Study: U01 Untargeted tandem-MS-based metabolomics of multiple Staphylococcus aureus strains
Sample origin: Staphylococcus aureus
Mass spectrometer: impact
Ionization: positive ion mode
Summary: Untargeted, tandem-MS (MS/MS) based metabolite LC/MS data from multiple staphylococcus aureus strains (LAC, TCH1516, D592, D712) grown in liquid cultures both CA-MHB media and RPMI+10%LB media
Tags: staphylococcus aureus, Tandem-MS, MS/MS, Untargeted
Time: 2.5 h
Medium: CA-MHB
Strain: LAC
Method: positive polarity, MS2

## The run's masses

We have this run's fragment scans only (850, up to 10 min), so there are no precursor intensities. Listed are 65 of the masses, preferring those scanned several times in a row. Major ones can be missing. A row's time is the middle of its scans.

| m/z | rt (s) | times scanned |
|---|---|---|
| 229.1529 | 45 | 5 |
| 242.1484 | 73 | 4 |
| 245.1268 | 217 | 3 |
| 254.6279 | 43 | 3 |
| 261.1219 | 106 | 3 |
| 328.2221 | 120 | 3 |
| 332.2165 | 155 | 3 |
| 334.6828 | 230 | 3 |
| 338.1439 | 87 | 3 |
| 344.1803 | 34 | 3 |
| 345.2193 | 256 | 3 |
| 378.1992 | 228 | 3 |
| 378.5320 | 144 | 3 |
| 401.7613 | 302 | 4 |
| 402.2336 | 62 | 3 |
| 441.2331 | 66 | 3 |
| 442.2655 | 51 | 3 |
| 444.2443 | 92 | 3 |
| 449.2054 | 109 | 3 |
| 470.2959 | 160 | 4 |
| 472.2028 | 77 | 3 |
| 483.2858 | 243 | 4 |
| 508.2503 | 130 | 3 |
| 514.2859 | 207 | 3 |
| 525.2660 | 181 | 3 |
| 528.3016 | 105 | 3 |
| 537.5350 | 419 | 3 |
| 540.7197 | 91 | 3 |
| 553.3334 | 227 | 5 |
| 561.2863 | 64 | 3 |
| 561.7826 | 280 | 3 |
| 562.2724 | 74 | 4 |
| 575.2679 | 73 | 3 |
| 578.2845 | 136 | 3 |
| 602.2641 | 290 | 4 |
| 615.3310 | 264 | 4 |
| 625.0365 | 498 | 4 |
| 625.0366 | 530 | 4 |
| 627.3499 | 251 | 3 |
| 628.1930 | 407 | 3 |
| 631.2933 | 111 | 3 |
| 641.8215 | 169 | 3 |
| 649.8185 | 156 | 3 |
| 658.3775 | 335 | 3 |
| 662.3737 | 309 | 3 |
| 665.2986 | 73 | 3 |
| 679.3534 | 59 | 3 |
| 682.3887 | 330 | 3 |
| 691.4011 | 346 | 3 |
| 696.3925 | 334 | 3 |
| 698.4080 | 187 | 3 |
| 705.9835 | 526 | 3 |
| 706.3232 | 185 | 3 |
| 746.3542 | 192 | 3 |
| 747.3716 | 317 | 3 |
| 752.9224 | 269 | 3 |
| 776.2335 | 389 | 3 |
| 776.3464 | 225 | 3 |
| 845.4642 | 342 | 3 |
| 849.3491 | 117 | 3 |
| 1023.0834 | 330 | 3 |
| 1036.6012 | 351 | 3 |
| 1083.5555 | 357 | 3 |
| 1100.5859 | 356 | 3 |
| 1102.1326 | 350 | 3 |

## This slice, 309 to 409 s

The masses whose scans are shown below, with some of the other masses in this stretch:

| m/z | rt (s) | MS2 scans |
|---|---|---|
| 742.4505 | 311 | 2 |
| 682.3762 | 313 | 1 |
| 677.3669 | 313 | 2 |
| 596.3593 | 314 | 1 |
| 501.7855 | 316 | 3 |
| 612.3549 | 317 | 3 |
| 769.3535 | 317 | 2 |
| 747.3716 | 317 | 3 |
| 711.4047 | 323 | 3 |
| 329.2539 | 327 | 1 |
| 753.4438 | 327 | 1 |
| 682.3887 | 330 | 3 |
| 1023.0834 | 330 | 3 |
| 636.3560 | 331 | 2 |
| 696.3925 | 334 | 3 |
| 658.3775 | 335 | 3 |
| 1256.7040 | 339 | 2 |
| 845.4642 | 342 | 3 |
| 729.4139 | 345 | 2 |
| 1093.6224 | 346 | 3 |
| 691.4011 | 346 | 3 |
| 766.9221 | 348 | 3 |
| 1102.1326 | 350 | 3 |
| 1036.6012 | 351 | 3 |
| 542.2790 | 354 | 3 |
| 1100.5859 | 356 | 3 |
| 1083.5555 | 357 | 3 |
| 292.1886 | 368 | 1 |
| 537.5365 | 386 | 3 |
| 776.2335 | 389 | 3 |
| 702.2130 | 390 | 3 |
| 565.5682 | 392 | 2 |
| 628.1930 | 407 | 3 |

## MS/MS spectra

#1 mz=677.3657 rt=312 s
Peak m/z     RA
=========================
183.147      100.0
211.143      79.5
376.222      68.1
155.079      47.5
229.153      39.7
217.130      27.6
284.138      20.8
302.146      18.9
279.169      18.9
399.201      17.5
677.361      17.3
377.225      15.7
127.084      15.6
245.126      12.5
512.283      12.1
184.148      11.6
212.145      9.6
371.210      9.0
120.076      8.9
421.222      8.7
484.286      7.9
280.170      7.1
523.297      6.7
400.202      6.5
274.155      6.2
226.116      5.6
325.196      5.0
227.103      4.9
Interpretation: C36H49N6O7+; most likely C36H48N6O7 as [M+H]+. No structure assigned. (p = 0.96) Class: Polypeptides.

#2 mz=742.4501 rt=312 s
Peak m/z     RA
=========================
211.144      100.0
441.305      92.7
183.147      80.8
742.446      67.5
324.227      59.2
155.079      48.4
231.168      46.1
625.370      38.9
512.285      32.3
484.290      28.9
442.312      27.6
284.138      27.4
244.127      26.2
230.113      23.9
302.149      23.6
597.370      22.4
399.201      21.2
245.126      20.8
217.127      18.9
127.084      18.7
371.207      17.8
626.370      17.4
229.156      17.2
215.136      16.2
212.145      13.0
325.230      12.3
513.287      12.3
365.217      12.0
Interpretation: Tentatively CCC(C)C(NC(=O)C(NC(=O)C1CCCN1C(=O)C(Cc1ccccc1)NC(=O)C1CCCN1C(=O)CN)C(C)CC)C(=O)NC(C(=O)O)C(C)C or a related isomer (C38H59N7O8, [M+H]+). (p = 0.52).
Ranked candidates for C38H59N7O8 [M+H]+: 0.42 CCC(C)C(NC(=O)C(NC(=O)C1CCCN1C(=O)C(Cc1ccccc1)NC(=O)C1CCCN1C(=O)CN)C(C)CC)C(=O)NC(C(=O)O)C(C)C; 0.12 CCC(C)C(NC(=O)C1CCCN1C(=O)C(Cc1ccccc1)NC(=O)C1CCCN1C(=O)CN)C(=O)NC(CC(C)C)C(=O)NC(C(=O)O)C(C)C; 0.46 something else

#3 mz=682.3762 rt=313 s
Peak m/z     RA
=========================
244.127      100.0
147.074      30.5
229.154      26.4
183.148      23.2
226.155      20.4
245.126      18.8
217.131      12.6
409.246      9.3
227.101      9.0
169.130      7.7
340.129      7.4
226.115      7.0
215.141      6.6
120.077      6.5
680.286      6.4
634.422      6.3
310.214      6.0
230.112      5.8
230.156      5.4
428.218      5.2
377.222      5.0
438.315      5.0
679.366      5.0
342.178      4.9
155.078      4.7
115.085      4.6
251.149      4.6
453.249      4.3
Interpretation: Tentative composition C31H52N7O10+. (p = 0.59)

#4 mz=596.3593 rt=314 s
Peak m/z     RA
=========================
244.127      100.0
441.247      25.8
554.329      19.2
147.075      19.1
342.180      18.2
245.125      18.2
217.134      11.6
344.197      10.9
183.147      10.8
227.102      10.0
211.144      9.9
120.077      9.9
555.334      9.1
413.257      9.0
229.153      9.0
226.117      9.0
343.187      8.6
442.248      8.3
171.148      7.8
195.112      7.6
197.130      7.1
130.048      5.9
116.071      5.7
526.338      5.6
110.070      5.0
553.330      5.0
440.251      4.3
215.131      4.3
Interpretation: Fragments with one fitting formula: 147.075 C5H11N2O3+, 116.071 C5H10NO2+.

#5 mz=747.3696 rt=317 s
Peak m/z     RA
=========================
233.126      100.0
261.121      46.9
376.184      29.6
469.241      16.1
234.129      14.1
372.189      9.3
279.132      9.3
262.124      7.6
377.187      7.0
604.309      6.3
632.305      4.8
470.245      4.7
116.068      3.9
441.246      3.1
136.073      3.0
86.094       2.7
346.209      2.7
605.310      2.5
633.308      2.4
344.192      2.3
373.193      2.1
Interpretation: C39H51N6O9+; most likely C39H50N6O9 as [M+H]+. No structure assigned. (p = 0.96) Class: Polypeptides.

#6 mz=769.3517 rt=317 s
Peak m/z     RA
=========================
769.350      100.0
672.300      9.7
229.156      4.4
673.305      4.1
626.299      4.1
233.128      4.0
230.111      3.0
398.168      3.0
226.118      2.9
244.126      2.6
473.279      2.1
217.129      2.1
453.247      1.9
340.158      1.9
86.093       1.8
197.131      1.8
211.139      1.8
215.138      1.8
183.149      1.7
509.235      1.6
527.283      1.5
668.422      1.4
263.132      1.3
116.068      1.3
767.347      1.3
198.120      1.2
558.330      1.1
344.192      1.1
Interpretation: Appears at about the same time as scan 5, and together they fit one molecule, C39H50N6O9, as [M+H]+ there and [M+Na]+ here. That would make the ion C39H50N6NaO9+.

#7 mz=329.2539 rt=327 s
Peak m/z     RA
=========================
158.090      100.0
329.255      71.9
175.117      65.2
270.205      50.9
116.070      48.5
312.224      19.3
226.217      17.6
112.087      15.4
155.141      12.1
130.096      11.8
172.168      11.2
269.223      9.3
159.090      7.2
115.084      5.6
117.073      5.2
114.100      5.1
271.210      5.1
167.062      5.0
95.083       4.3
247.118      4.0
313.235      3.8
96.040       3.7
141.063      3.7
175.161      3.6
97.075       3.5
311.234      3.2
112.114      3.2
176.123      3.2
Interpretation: Putatively C10:0 N-Acyl Arginine (C16H32N4O3, [M+H]+): CCCCCCCCCC(=O)NC(CCCN=C(N)N)C(=O)O Regioisomers cannot be ruled out by MS2.

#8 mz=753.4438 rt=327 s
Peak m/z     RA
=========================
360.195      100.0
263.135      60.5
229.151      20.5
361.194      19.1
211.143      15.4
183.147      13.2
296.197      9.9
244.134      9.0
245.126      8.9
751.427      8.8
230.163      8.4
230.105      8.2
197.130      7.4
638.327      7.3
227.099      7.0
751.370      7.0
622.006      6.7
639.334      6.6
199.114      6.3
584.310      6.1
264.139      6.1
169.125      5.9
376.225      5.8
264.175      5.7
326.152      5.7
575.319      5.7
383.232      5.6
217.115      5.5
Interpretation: Tentative composition C35H61N8O10+. This spectrum alone may not be enough to confirm it. (p = 0.53)

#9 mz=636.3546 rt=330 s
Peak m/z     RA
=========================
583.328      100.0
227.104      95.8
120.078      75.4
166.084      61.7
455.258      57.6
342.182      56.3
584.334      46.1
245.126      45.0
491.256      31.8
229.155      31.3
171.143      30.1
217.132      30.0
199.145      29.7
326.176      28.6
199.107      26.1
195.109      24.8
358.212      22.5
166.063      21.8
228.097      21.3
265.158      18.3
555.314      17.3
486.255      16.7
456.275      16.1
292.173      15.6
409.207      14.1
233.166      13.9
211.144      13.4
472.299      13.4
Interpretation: Tentative composition C30H54NO13+. This spectrum alone may not be enough to confirm it. (p = 0.63)

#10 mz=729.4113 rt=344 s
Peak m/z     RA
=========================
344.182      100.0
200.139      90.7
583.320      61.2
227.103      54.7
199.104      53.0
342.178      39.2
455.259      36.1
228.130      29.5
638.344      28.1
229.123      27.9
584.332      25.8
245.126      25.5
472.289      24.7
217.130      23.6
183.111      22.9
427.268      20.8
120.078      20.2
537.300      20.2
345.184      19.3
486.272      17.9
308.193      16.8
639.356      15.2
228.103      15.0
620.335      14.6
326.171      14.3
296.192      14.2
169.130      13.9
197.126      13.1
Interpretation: Neutral losses: C3H9NO2 to 638.344.

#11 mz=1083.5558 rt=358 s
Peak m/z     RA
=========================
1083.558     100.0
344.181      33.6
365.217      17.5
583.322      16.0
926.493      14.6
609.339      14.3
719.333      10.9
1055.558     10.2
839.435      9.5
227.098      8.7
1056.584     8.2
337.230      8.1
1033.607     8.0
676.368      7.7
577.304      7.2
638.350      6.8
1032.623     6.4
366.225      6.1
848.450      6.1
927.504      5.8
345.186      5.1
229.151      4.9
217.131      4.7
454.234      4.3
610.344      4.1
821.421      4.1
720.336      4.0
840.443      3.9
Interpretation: Neutral losses: CO to 1055.558.

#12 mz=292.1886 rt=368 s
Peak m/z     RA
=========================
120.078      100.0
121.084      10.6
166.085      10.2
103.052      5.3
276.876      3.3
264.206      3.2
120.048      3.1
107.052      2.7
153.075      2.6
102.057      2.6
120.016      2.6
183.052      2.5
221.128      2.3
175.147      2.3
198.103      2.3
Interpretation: [M+H]+, C17H25NO3, CCCCCCCC(=O)NC(Cc1ccccc1)C(=O)O, Phe-C8:0 [level 2]

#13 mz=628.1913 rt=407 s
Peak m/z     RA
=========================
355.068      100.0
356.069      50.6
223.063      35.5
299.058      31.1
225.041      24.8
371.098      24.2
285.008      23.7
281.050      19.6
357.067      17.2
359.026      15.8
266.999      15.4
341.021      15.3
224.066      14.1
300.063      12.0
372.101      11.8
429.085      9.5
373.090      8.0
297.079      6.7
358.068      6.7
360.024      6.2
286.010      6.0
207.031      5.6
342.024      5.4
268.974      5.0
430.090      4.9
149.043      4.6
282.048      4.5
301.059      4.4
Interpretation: Level 4: C27H34NO16+.

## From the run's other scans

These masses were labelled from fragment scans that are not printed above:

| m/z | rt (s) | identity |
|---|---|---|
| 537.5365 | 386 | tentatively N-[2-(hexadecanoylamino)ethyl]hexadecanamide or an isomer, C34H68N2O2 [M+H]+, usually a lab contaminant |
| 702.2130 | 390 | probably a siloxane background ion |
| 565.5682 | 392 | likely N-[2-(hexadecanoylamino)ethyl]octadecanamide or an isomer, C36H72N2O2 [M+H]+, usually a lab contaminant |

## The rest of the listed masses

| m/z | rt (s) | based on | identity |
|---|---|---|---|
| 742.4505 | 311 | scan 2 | tentatively CCC(C)C(NC(=O)C(NC(=O)C1CCCN1C(=O)C(Cc1ccccc1)NC(=O)C1CCCN1C(=O)CN)C(C)CC)C(=O)NC(C(=O)O)C(C)C or an isomer, C38H59N7O8 [M+H]+ |
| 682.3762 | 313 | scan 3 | tentatively C31H52N7O10+ |
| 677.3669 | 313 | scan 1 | probably C36H48N6O7 [M+H]+ |
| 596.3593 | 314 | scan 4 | unlabelled |
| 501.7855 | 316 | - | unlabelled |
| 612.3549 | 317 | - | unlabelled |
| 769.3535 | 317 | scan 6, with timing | probably [M+Na]+ of the molecule that gives 747.3716 (C39H50N6O9) |
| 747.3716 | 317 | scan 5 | probably C39H50N6O9 [M+H]+ |
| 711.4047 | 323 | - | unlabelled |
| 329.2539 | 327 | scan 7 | putatively C10:0 N-Acyl Arginine, C16H32N4O3 [M+H]+ |
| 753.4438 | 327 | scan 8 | tentatively C35H61N8O10+ |
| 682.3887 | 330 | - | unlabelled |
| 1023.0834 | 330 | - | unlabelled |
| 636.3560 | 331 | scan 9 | tentatively C30H54NO13+ |
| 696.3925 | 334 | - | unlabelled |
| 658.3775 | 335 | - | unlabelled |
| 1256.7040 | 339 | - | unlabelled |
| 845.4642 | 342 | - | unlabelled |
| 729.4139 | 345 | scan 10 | unlabelled |
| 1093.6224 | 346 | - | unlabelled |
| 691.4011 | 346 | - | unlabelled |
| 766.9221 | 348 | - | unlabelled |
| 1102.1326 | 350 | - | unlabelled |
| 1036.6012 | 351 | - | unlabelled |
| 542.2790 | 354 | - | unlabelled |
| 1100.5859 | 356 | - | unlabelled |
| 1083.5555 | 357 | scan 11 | unlabelled |
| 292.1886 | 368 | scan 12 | putatively Phe-C8:0, C17H25NO3 [M+H]+ |
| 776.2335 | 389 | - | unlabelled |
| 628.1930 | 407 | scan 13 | C27H34NO16+ |

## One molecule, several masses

- At 317 s, 2 masses probably come from one molecule, C39H50N6O9: 747.3716 [M+H]+ and 769.3535 [M+Na]+.